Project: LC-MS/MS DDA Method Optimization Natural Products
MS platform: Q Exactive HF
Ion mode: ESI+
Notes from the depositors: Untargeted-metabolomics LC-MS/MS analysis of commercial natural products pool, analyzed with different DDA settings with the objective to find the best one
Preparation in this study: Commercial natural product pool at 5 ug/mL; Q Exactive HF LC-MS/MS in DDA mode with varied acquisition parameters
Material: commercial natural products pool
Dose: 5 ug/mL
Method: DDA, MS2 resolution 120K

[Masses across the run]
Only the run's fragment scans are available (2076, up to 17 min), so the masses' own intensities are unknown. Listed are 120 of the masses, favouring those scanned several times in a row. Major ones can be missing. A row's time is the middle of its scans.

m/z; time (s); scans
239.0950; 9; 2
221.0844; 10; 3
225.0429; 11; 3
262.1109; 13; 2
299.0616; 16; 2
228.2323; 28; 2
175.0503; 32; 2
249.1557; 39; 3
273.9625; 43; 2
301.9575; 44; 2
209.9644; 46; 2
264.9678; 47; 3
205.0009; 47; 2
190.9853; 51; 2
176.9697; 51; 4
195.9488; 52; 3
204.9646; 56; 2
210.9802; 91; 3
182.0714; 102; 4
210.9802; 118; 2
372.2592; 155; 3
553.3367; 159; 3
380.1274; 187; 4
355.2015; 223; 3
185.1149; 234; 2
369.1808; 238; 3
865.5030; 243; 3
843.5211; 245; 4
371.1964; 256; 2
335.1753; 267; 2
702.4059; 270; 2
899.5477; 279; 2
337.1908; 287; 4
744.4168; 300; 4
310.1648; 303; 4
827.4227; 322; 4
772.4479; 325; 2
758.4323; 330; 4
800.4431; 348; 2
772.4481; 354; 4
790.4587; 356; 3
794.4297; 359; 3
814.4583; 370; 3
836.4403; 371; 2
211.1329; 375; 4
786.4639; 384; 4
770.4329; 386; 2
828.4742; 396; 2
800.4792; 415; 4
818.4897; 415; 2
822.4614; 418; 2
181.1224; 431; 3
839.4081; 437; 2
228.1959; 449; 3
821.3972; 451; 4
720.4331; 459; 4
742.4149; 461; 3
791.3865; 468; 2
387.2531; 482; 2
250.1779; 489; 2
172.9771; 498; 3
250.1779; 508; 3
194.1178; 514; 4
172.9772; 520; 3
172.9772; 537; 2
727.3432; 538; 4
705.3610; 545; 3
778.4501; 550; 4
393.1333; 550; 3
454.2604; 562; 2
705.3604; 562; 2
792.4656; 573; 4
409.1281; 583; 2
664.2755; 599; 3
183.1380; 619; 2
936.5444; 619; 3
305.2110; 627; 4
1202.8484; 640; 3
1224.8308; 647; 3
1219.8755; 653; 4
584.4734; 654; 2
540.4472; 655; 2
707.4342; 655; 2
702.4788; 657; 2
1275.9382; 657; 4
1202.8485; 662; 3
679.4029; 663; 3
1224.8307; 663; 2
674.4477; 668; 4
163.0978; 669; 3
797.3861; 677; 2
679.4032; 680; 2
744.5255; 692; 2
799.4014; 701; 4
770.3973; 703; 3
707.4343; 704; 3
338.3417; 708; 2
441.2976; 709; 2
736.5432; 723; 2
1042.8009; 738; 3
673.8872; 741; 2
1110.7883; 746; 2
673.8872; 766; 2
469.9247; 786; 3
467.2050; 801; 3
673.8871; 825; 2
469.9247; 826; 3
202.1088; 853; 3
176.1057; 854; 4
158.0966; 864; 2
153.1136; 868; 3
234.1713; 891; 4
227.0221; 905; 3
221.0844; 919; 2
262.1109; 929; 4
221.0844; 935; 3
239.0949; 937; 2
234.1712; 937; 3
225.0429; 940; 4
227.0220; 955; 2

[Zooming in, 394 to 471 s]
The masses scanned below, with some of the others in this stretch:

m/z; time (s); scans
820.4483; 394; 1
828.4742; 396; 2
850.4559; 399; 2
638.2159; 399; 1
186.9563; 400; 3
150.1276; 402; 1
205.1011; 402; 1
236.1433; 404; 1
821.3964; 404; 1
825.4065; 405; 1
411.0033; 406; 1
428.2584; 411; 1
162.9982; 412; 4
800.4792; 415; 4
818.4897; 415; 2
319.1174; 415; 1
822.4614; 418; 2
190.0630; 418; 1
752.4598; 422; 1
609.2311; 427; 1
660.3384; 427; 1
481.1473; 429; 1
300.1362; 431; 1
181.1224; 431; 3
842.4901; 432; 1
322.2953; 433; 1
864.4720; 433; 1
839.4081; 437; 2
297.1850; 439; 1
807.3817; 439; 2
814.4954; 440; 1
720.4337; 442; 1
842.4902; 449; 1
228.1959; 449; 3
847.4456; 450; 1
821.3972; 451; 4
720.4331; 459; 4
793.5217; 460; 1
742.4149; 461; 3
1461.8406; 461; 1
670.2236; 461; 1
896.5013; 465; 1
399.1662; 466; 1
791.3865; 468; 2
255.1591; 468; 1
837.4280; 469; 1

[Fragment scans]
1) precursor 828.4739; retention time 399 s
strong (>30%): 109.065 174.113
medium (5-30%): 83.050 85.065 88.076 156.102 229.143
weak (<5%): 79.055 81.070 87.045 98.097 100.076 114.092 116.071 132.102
Neutral formula C42H69NO15 ([M+H]+); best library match josamycin, SMILES COC1C(OC(C)=O)CC(=O)OC(C)CC=CC=CC(O)C(C)CC(CC=O)C1OC1OC(C)C(OC2CC(C)(O)C(OC(=O)CC(C)C)C(C)O2)C(N(C)C)C1O.
Peak assignments:
- m/z 229.143 C12H21O4+ from *C1CC(C)(O)C(OC(=O)CC(C)C)C(C)O1
- m/z 174.113 C8H16NO3+
- m/z 156.102 C8H14NO2+
- m/z 132.102 C6H14NO2+
- m/z 116.071 C5H10NO2+
- m/z 114.092 C6H12NO+
- m/z 109.065 C7H9O+
- m/z 100.076 C5H10NO+
- m/z 98.097 C6H12N+
- m/z 88.076 C4H10NO+
- m/z 87.045 C4H7O2+
- m/z 85.065 C5H9O+ from *C(=O)CC(C)C
- m/z 83.050 C5H7O+
- m/z 81.070 C6H9+
- m/z 79.055 C6H7+

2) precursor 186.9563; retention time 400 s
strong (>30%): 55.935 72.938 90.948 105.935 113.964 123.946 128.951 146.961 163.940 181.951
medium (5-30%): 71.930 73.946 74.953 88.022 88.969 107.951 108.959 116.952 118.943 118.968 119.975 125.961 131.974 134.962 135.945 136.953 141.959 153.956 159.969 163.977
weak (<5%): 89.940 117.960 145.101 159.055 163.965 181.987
Reads as inorganic or metal-containing ion. Estimated probability 0.80.

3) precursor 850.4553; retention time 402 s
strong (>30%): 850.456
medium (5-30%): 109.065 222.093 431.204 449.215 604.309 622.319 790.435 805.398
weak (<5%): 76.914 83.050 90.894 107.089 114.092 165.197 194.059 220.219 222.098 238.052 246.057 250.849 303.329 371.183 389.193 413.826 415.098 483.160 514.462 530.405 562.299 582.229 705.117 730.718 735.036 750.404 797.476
Elutes with scan 1, and together they fit one molecule, C42H69NO15, as [M+H]+ there and [M+Na]+ here. Tentatively josamycin, COC1C(OC(C)=O)CC(=O)OC(C)CC=CC=CC(O)C(C)CC(CC=O)C1OC1OC(C)C(OC2CC(C)(O)C(OC(=O)CC(C)C)C(C)O2)C(N(C)C)C1O (C42H69NO15, [M+Na]+). Estimated probability 0.65.
Chance of each structure for C42H69NO15 [M+Na]+:
- josamycin, COC1C(OC(C)=O)CC(=O)OC(C)CC=CC=CC(O)C(C)CC(CC=O)C1OC1OC(C)C(OC2CC(C)(O)C(OC(=O)CC(C)C)C(C)O2)C(N(C)C)C1O 0.65
- COC1C(OC(C)=O)CC(=O)OC(C)CC=CC=CC(O)C(C)CC(CC=O)C1OC1OC(C)C(OC2CC(C)(OC(=O)CC(C)C)C(O)C(C)O2)C(N(C)C)C1O 0.10
- COC1C(OC(C)=O)CC(=O)OC(C)CC(O)C=CC=CC(C)CC(CC=O)C1OC1OC(C)C(OC2CC(C)(O)C(OC(=O)CC(C)C)C(C)O2)C(N(C)C)C1O 0.08
- COC1C(O)CC(=O)OC(C)CC=CC=CC(OC(C)=O)C(C)CC(CC=O)C1OC1OC(C)C(OC2CC(C)(O)C(OC(=O)CC(C)C)C(C)O2)C(N(C)C)C1O 0.06
- CCCCC(=O)OC1C(C)OC(OC2C(C)OC(OC3C(CC=O)CC(C)C(O)C=CC=CCC(C)OC(=O)CC(OC(C)=O)C3OC)C(O)C2N(C)C)CC1(C)O 0.05
- something else 0.06
Peak assignments:
- m/z 850.456 precursor
- m/z 805.398 C40H62NaO15+ (C2H7N lost)
- m/z 790.435 C40H65NNaO13+ (C2H4O2 lost)
- m/z 750.404 C37H61NNaO13+
- m/z 622.319 C30H49NNaO11+
- m/z 604.309 C30H47NNaO10+
- m/z 582.229 C26H39NaO13+•
- m/z 562.299 C28H45NNaO9+
- m/z 530.405 C29H56NO7+
- m/z 514.462 C34H60NO2+
- m/z 483.160 C18H29NO14+•
- m/z 449.215 C22H34NaO8+
- m/z 431.204 C22H32NaO7+
- m/z 389.193 C20H30NaO6+
- m/z 371.183 C20H28NaO5+
- m/z 194.059 C11H9NNaO+
- m/z 114.092 C6H12NO+
- m/z 109.065 C7H9O+
- m/z 83.050 C5H7O+

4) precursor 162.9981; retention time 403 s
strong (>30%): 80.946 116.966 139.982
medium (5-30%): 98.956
Reads as inorganic or metal-containing ion. Estimated probability 0.80.

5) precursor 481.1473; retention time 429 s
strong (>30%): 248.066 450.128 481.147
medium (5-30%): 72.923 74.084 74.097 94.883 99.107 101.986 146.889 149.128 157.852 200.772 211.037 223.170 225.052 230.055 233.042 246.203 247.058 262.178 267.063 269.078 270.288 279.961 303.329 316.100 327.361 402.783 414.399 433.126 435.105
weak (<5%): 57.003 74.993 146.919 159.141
C24H26NaO9+; most likely C24H26O9 as [M+Na]+. No structure assigned. Estimated probability 0.90.
Peak assignments:
- m/z 481.147 precursor
- m/z 450.128 C23H23NaO8+•
- m/z 435.105 C22H20NaO8+ (C2H6O lost)
- m/z 433.126 C23H22NaO7+ (CH4O2 lost)
- m/z 269.078 C14H14NaO4+
- m/z 267.063 C14H12NaO4+
- m/z 248.066 C11H13NaO5+•
- m/z 247.058 C11H12NaO5+
- m/z 233.042 C10H10NaO5+
- m/z 230.055 C11H11NaO4+•
- m/z 225.052 C12H10NaO3+
- m/z 211.037 C11H8NaO3+

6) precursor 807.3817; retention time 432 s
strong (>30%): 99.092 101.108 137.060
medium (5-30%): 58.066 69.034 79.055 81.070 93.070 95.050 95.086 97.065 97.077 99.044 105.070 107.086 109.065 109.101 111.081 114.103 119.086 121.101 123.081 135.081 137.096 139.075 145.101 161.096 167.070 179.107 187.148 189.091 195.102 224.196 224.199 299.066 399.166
The ion is C42H55N4O12+. Estimated probability 0.92. Class: Naphthofurans.
Peak assignments:
- m/z 299.066 C15H11N2O5+
- m/z 195.102 C11H15O3+
- m/z 189.091 C12H13O2+
- m/z 187.148 C14H19+
- m/z 179.107 C11H15O2+
- m/z 167.070 C9H11O3+
- m/z 161.096 C11H13O+
- m/z 145.101 C11H13+
- m/z 139.075 C8H11O2+
- m/z 137.096 C9H13O+
- m/z 137.060 C8H9O2+
- m/z 135.081 C9H11O+
- m/z 123.081 C8H11O+
- m/z 121.101 C9H13+
- m/z 119.086 C9H11+
- m/z 114.103 C5H12N3+
- m/z 111.081 C7H11O+
- m/z 109.101 C8H13+
- m/z 109.065 C7H9O+
- m/z 107.086 C8H11+
- m/z 105.070 C8H9+
- m/z 101.108 C5H13N2+
- m/z 99.092 C5H11N2+
- m/z 99.044 C5H7O2+
- m/z 97.077 C5H9N2+
- m/z 97.065 C6H9O+
- m/z 95.086 C7H11+
- m/z 95.050 C6H7O+
- m/z 93.070 C7H9+
- m/z 81.070 C6H9+
- m/z 79.055 C6H7+
- m/z 69.034 C4H5O+
- m/z 58.066 C3H8N+

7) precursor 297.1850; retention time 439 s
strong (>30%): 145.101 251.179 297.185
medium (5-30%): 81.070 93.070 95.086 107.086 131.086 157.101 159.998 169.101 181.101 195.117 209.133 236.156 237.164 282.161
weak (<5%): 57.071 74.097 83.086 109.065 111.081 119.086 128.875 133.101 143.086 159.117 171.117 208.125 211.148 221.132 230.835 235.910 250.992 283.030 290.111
The ion is C20H25O2+. Estimated probability 1.00. Class: Prenol lipids.
Peak assignments:
- m/z 297.185 precursor
- m/z 282.161 C19H22O2+•
- m/z 251.179 C19H23+ (CH2O2 lost)
- m/z 237.164 C18H21+ (C2H4O2 lost)
- m/z 236.156 C18H20+•
- m/z 221.132 C17H17+ (C3H8O2 lost)
- m/z 211.148 C16H19+ (C4H6O2 lost)
- m/z 209.133 C16H17+ (C4H8O2 lost)
- m/z 195.117 C15H15+
- m/z 181.101 C14H13+
- m/z 171.117 C13H15+
- m/z 169.101 C13H13+
- m/z 157.101 C12H13+
- m/z 145.101 C11H13+
- m/z 143.086 C11H11+
- m/z 131.086 C10H11+
- m/z 107.086 C8H11+
- m/z 95.086 C7H11+
- m/z 93.070 C7H9+
- m/z 81.070 C6H9+
- m/z 57.071 C4H9+

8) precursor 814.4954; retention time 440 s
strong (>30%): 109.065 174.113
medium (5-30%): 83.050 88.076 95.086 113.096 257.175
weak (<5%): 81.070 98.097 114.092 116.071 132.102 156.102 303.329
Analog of Turimycin H-5 (COC1C(O)CC(=O)OC(C)CC=CC=CC(O)C(C)CC(CC=O)C1OC1OC(C)C(OC2CC(C)(O)C(OC(=O)CC(C)C)C(C)O2)C(N(C)C)C1O); mass difference +28.0313, +C2H4. So [M+H]+ of C42H71NO14.
Peak assignments:
- m/z 257.175 C14H25O4+
- m/z 174.113 C8H16NO3+
- m/z 156.102 C8H14NO2+
- m/z 132.102 C6H14NO2+
- m/z 116.071 C5H10NO2+
- m/z 114.092 C6H12NO+
- m/z 113.096 C7H13O+
- m/z 109.065 C7H9O+
- m/z 98.097 C6H12N+
- m/z 88.076 C4H10NO+
- m/z 83.050 C5H7O+
- m/z 81.070 C6H9+

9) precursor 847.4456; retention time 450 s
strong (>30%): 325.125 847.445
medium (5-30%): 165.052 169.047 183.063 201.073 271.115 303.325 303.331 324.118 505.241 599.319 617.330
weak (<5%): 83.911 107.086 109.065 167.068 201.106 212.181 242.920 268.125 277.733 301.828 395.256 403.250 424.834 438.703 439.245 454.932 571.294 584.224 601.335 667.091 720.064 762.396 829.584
C43H68NaO15+; most likely C43H68O15 as [M+Na]+. No structure assigned. Estimated probability 0.90.
Chance of each structure for C43H68O15 [M+Na]+:
- CCC1C=C(C)C(O)CC=CC=C(COC2OC(C)C(O)C(O)C2OC)C(=O)OC(C(C)O)CC=C(C)C=C(C)C1OC1OC(C)(C)C(OC(=O)C(C)C)C(O)C1O 0.54
- something else 0.46
Peak assignments:
- m/z 847.445 precursor
- m/z 617.330 C32H50NaO10+
- m/z 601.335 C32H50NaO9+
- m/z 599.319 C32H48NaO9+
- m/z 571.294 C23H48NaO14+
- m/z 505.241 C25H38NaO9+
- m/z 439.245 C25H36NaO5+
- m/z 395.256 C24H36NaO3+
- m/z 325.125 C14H22NaO7+
- m/z 324.118 C14H21NaO7+•
- m/z 271.115 C11H20NaO6+
- m/z 268.125 C21H16+•
- m/z 201.073 C7H14NaO5+
- m/z 183.063 C7H12NaO4+
- m/z 169.047 C6H10NaO4+
- m/z 167.068 C7H12NaO3+
- m/z 165.052 C7H10NaO3+
- m/z 109.065 C7H9O+
- m/z 107.086 C8H11+

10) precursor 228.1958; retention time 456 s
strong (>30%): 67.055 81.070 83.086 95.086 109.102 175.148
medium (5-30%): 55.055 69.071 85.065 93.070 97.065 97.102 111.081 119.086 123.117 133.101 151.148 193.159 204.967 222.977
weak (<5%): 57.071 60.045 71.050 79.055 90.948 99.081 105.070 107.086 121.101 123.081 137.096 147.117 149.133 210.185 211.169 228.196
The ion is C13H26NO2+. Estimated probability 1.00.
Peak assignments:
- m/z 228.196 precursor
- m/z 193.159 C13H21O+ (H2O + NH3 lost)
- m/z 175.148 C13H19+ (2 H2O + NH3 lost)
- m/z 151.148 C11H19+ (C2H7NO2 lost)
- m/z 149.133 C11H17+
- m/z 147.117 C11H15+
- m/z 133.101 C10H13+
- m/z 123.117 C9H15+
- m/z 121.101 C9H13+
- m/z 119.086 C9H11+
- m/z 111.081 C7H11O+
- m/z 109.102 C8H13+
- m/z 107.086 C8H11+
- m/z 105.070 C8H9+
- m/z 97.102 C7H13+
- m/z 97.065 C6H9O+
- m/z 95.086 C7H11+
- m/z 93.070 C7H9+
- m/z 85.065 C5H9O+
- m/z 83.086 C6H11+
- m/z 81.070 C6H9+
- m/z 79.055 C6H7+
- m/z 71.050 C4H7O+
- m/z 69.071 C5H9+
- m/z 67.055 C5H7+
- m/z 57.071 C4H9+
- m/z 55.055 C4H7+

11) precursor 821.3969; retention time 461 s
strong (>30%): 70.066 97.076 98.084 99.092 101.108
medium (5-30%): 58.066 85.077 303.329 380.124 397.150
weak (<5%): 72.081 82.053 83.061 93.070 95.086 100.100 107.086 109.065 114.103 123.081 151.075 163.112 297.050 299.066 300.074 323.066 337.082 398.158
Tentatively COC1C=COC2(C)Oc3c(C)c(O)c4c(c3C2=O)C(=O)C(C=NN2CCN(C)CC2)=C(NC(=O)C(C)=CC=CC(C)C(O)C(C)C(O)C(C)C(OC(C)=O)C1C)C4=O (C43H56N4O12, [M+H]+). Estimated probability 0.65.
Chance of each structure for C43H56N4O12 [M+H]+:
- COC1C=COC2(C)Oc3c(C)c(O)c4c(c3C2=O)C(=O)C(C=NN2CCN(C)CC2)=C(NC(=O)C(C)=CC=CC(C)C(O)C(C)C(O)C(C)C(OC(C)=O)C1C)C4=O 0.65
- something else 0.35
Peak assignments:
- m/z 380.124 C20H18N3O5+
- m/z 299.066 C15H11N2O5+
- m/z 297.050 C15H9N2O5+
- m/z 151.075 C9H11O2+
- m/z 114.103 C5H12N3+
- m/z 101.108 C5H13N2+
- m/z 99.092 C5H11N2+
- m/z 97.076 C5H9N2+
- m/z 95.086 C7H11+
- m/z 85.077 C4H9N2+
- m/z 83.061 C4H7N2+
- m/z 70.066 C4H8N+
- m/z 58.066 C3H8N+

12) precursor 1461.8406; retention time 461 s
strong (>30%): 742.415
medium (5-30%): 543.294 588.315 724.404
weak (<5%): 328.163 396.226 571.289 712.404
Ion formula probably C80H114N10NaO14+. Much of the strong signal is not assigned to this ion.

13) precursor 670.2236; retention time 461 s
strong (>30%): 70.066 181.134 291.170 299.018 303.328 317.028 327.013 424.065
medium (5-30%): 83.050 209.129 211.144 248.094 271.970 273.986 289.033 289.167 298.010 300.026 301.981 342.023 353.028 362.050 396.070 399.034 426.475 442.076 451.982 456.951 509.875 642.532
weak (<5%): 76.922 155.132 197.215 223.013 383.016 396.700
[M+H]+ of C32H40BrN5O6; a weak lead is CC(C)CC1C(=O)N2CCCC2C2(O)OC(NC(=O)C3(O)C=C4c5cccc6[nH]c(Br)c(c56)CC4N(C)C3)(C(C)C)C(=O)N12 or something close to it. Estimated probability 0.52.
Chance of each structure for C32H40BrN5O6 [M+H]+:
- CC(C)CC1C(=O)N2CCCC2C2(O)OC(NC(=O)C3(O)C=C4c5cccc6[nH]c(Br)c(c56)CC4N(C)C3)(C(C)C)C(=O)N12 0.26
- CCC(C)C1C(=O)N2CCCC2C2(O)OC(NC(=O)C3(O)C=C4c5cccc6[nH]c(Br)c(c56)CC4N(C)C3)(C(C)C)C(=O)N12 (in silico) 0.06
- something else 0.68
Peak assignments:
- m/z 442.076 C21H21BrN3O3+
- m/z 424.065 C21H19BrN3O2+
- m/z 399.034 C19H16BrN2O3+
- m/z 396.070 C20H19BrN3O+
- m/z 362.050 C16H17BrN3O2+
- m/z 353.028 C18H14BrN2O+
- m/z 342.023 C16H13BrN3O+
- m/z 327.013 C16H12BrN2O+
- m/z 317.028 C15H14BrN2O+
- m/z 301.981 C14H9BrNO2+
- m/z 299.018 C15H12BrN2+
- m/z 291.170 C16H23N2O3+
- m/z 289.033 C14H14BrN2+
- m/z 273.986 C13H9BrNO+
- m/z 271.970 C13H7BrNO+
- m/z 248.094 C16H12N2O+•
- m/z 223.013 C11H12Br+
- m/z 211.144 C11H19N2O2+
- m/z 209.129 C11H17N2O2+
- m/z 181.134 C10H17N2O+
- m/z 83.050 C5H7O+
- m/z 70.066 C4H8N+

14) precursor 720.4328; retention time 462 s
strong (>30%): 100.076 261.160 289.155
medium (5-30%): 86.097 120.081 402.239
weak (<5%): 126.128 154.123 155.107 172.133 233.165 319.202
[M+H]+ of C40H57N5O7; probably Carfilzomib, CC(C)CC(NC(=O)C(CCc1ccccc1)NC(=O)CN1CCOCC1)C(=O)NC(Cc1ccccc1)C(=O)NC(CC(C)C)C(=O)C1(C)CO1 or a near isomer. Estimated probability 0.80.
Peak assignments:
- m/z 402.239 C22H32N3O4+
- m/z 289.155 C16H21N2O3+
- m/z 261.160 C15H21N2O2+
- m/z 154.123 C9H16NO+
- m/z 120.081 C8H10N+
- m/z 100.076 C5H10NO+
- m/z 86.097 C5H12N+

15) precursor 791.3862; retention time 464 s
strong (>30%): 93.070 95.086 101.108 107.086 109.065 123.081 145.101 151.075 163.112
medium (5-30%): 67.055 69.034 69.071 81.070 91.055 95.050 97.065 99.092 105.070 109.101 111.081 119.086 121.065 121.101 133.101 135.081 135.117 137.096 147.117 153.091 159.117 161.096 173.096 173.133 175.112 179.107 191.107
[M+H]+ of C42H54N4O11; a weak lead is COC1C=COC2(C)Oc3c(C)c(O)c4c(O)c(c5c(c4c3C2=O)=NC2(CCNCC2)N=5)NC(=O)C(C)=CC=CC(C)C(O)C(C)C(O)C(C)C(OC(C)=O)C1C or something close to it. Estimated probability 0.52.
Peak assignments:
- m/z 191.107 C12H15O2+
- m/z 179.107 C11H15O2+
- m/z 175.112 C12H15O+
- m/z 173.133 C13H17+
- m/z 173.096 C12H13O+
- m/z 163.112 C11H15O+
- m/z 161.096 C11H13O+
- m/z 159.117 C12H15+
- m/z 153.091 C9H13O2+
- m/z 151.075 C9H11O2+
- m/z 147.117 C11H15+
- m/z 145.101 C11H13+
- m/z 137.096 C9H13O+
- m/z 135.117 C10H15+
- m/z 135.081 C9H11O+
- m/z 133.101 C10H13+
- m/z 123.081 C8H11O+
- m/z 121.101 C9H13+
- m/z 121.065 C8H9O+
- m/z 119.086 C9H11+
- m/z 111.081 C7H11O+
- m/z 109.101 C8H13+
- m/z 109.065 C7H9O+
- m/z 107.086 C8H11+
- m/z 105.070 C8H9+
- m/z 101.108 C5H13N2+
- m/z 99.092 C5H11N2+
- m/z 97.065 C6H9O+
- m/z 95.086 C7H11+
- m/z 95.050 C6H7O+
- m/z 93.070 C7H9+
- m/z 91.055 C7H7+
- m/z 81.070 C6H9+
- m/z 69.071 C5H9+
- m/z 69.034 C4H5O+
- m/z 67.055 C5H7+

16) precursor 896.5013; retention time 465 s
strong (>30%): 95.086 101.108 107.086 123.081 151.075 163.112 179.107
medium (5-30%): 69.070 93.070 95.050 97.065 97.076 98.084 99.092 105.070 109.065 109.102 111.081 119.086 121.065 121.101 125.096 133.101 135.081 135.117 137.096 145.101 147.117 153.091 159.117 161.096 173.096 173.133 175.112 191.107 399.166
By mass alone: 173.133 C13H17+, 163.112 C11H15O+, 159.117 C12H15+, 153.091 C9H13O2+, 151.075 C9H11O2+, 147.117 C11H15+, 145.101 C11H13+, 137.096 C9H13O+, 135.117 C10H15+, 135.081 C9H11O+, 133.101 C10H13+, 125.096 C8H13O+, 123.081 C8H11O+, 121.101 C9H13+, 121.065 C8H9O+, 119.086 C9H11+, 111.081 C7H11O+, 109.102 C8H13+, 109.065 C7H9O+, 107.086 C8H11+, 105.070 C8H9+, 101.108 C5H13N2+, 99.092 C5H11N2+, 97.076 C5H9N2+, 97.065 C6H9O+, 95.086 C7H11+, 95.050 C6H7O+, 93.070 C7H9+. No formula scored well. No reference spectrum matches.

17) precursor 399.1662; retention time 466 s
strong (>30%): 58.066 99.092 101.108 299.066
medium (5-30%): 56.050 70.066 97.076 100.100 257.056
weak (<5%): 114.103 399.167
By mass alone: 101.108 C5H13N2+, 99.092 C5H11N2+, 97.076 C5H9N2+. No formula scored well. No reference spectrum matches.

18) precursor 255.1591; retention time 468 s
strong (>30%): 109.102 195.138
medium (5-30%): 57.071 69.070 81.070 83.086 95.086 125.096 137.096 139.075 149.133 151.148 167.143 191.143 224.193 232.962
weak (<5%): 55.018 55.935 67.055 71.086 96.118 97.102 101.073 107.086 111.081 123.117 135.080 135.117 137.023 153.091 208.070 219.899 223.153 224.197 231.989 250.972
C14H23O4+; most likely C14H22O4 as [M+H]+. No structure assigned. Estimated probability 0.88.
Peak assignments:
- m/z 195.138 C12H19O2+ (C2H4O2 lost)
- m/z 191.143 C13H19O+ (CH2O2 + H2O lost)
- m/z 167.143 C11H19O+ (C3H4O3 lost)
- m/z 153.091 C9H13O2+
- m/z 151.148 C11H19+
- m/z 149.133 C11H17+
- m/z 139.075 C8H11O2+
- m/z 137.096 C9H13O+
- m/z 135.117 C10H15+
- m/z 135.080 C9H11O+
- m/z 125.096 C8H13O+
- m/z 111.081 C7H11O+
- m/z 109.102 C8H13+
- m/z 107.086 C8H11+
- m/z 95.086 C7H11+
- m/z 83.086 C6H11+
- m/z 81.070 C6H9+
- m/z 69.070 C5H9+
- m/z 57.071 C4H9+

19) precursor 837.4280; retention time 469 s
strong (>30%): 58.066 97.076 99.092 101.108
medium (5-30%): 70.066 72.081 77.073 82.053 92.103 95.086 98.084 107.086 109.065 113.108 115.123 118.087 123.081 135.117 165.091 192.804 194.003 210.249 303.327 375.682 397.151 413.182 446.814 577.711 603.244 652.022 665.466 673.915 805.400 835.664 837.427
C44H61N4O12+; most likely C44H60N4O12 as [M+H]+. No structure assigned. Estimated probability 0.74.
Chance of each structure for C44H60N4O12 [M+H]+:
- CCN1CCN(N=Cc2c3c(O)c4c(O)c(C)c5c(c4c2O)C(=O)C(C)(OC=CC(OC)C(C)C(OC(C)=O)C(C)C(O)C(C)C(O)C(C)C=CC=C(C)C(=O)N3)O5)CC1 0.10
- COC1C=COC2(C)Oc3c(C)c(O)c4c(O)c(c(C=NN5CC(C)NCC5C)c(O)c4c3C2=O)NC(=O)C(C)=CC=CC(C)C(O)C(C)C(O)C(C)C(OC(C)=O)C1C 0.10
- COc1c(C=NN2CCN(C)CC2)c2c(O)c3c(O)c(C)c4c(c13)C(=O)C(C)(OC=CC(OC)C(C)C(OC(C)=O)C(C)C(O)C(C)C(O)C(C)C=CC=C(C)C(=O)N2)O4 0.06
- COC1C=COC2(C)Oc3c(C)c(O)c4c(O)c(c(C=NN5CCN(C)CC5)c(O)c4c3C2=O)NCC(=O)C(C)=CC=CC(C)C(O)C(C)C(O)C(C)C(OC(C)=O)C1C 0.06
- something else 0.68
Peak assignments:
- m/z 837.427 precursor
- m/z 397.151 C20H21N4O5+
- m/z 165.091 C10H13O2+
- m/z 135.117 C10H15+
- m/z 123.081 C8H11O+
- m/z 118.087 C5H12NO2+
- m/z 115.123 C6H15N2+
- m/z 113.108 C6H13N2+
- m/z 109.065 C7H9O+
- m/z 107.086 C8H11+
- m/z 101.108 C5H13N2+
- m/z 99.092 C5H11N2+
- m/z 97.076 C5H9N2+
- m/z 95.086 C7H11+
- m/z 72.081 C4H10N+
- m/z 70.066 C4H8N+
- m/z 58.066 C3H8N+

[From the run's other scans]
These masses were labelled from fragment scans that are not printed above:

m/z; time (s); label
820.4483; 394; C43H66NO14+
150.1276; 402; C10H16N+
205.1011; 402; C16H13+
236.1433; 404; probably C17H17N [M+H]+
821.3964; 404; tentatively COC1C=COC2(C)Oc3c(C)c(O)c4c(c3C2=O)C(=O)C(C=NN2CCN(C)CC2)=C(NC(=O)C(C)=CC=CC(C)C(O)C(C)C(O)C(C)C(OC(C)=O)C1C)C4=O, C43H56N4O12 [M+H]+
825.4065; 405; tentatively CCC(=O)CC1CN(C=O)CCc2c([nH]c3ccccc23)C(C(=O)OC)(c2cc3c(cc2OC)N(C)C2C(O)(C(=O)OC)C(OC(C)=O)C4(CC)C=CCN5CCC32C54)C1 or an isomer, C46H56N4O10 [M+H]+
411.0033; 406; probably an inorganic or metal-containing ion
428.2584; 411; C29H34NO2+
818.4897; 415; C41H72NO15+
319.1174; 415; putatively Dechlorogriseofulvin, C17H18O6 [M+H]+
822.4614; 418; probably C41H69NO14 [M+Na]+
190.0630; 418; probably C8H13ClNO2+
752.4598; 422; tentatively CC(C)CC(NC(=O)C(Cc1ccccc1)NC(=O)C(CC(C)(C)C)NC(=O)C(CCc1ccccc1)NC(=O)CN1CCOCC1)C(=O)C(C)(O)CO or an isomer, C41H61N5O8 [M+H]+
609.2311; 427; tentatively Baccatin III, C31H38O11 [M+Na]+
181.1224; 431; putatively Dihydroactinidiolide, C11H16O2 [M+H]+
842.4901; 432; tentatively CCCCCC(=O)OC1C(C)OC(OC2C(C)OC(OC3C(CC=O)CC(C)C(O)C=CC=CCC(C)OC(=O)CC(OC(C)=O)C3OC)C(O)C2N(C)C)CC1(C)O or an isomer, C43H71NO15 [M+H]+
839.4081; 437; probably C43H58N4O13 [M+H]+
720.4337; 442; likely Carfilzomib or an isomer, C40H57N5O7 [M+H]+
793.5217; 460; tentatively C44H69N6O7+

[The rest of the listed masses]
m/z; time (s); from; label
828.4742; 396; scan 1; putatively josamycin, C42H69NO15 [M+H]+
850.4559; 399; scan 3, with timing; probably [M+Na]+ of the molecule that gives 828.4742 (putatively josamycin)
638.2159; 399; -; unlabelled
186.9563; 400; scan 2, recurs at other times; probably an inorganic or metal-containing ion (perhaps background, or a peak's tail)
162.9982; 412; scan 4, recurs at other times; probably an inorganic or metal-containing ion (perhaps background, or a peak's tail)
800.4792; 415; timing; probably [M+H]+ of the molecule that gives 822.4614 (C41H69NO14)
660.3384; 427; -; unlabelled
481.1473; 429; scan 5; probably C24H26O9 [M+Na]+
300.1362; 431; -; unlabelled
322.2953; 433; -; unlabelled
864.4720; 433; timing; probably [M+Na]+ of the molecule that gives 842.4901 (C43H71NO15)
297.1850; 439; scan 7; C20H25O2+
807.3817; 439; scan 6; C42H55N4O12+
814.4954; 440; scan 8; probably C42H71NO14 [M+H]+
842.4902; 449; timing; probably [M+NH4]+ of the molecule that gives 847.4456 (C43H68O15)
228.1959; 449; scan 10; C13H26NO2+
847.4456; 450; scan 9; probably C43H68O15 [M+Na]+
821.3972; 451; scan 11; tentatively COC1C=COC2(C)Oc3c(C)c(O)c4c(c3C2=O)C(=O)C(C=NN2CCN(C)CC2)=C(NC(=O)C(C)=CC=CC(C)C(O)C(C)C(O)C(C)C(OC(C)=O)C1C)C4=O, C43H56N4O12 [M+H]+
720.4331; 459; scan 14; likely Carfilzomib or an isomer, C40H57N5O7 [M+H]+
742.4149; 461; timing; probably [M+Na]+ of the molecule that gives 720.4331 (likely Carfilzomib or an isomer)
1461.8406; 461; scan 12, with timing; probably [2M+Na]+ of the molecule that gives 720.4331 (likely Carfilzomib or an isomer)
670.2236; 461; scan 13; tentatively CC(C)CC1C(=O)N2CCCC2C2(O)OC(NC(=O)C3(O)C=C4c5cccc6[nH]c(Br)c(c56)CC4N(C)C3)(C(C)C)C(=O)N12 or an isomer, C32H40BrN5O6 [M+H]+
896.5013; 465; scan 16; unlabelled
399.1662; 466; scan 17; unlabelled
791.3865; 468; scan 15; tentatively COC1C=COC2(C)Oc3c(C)c(O)c4c(O)c(c5c(c4c3C2=O)=NC2(CCNCC2)N=5)NC(=O)C(C)=CC=CC(C)C(O)C(C)C(O)C(C)C(OC(C)=O)C1C or an isomer, C42H54N4O11 [M+H]+
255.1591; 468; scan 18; probably C14H22O4 [M+H]+
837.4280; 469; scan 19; probably C44H60N4O12 [M+H]+

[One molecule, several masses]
- At 396 s, 2 masses probably come from one molecule, putatively josamycin (C42H69NO15): 828.4742 [M+H]+ and 850.4559 [M+Na]+.
- At 418 s, 2 masses probably come from one molecule, C41H69NO14: 822.4614 [M+Na]+ and 800.4792 [M+H]+.
- At 432 s, 2 masses probably come from one molecule, tentatively CCCCCC(=O)OC1C(C)OC(OC2C(C)OC(OC3C(CC=O)CC(C)C(O)C=CC=CCC(C)OC(=O)CC(OC(C)=O)C3OC)C(O)C2N(C)C)CC1(C)O or an isomer (C43H71NO15): 842.4901 [M+H]+ and 864.4720 [M+Na]+.
- At 450 s, 2 masses probably come from one molecule, C43H68O15: 847.4456 [M+Na]+ and 842.4902 [M+NH4]+.
- At 459 s, 3 masses probably come from one molecule, likely Carfilzomib or an isomer (C40H57N5O7): 720.4331 [M+H]+, 742.4149 [M+Na]+ and 1461.8406 [2M+Na]+.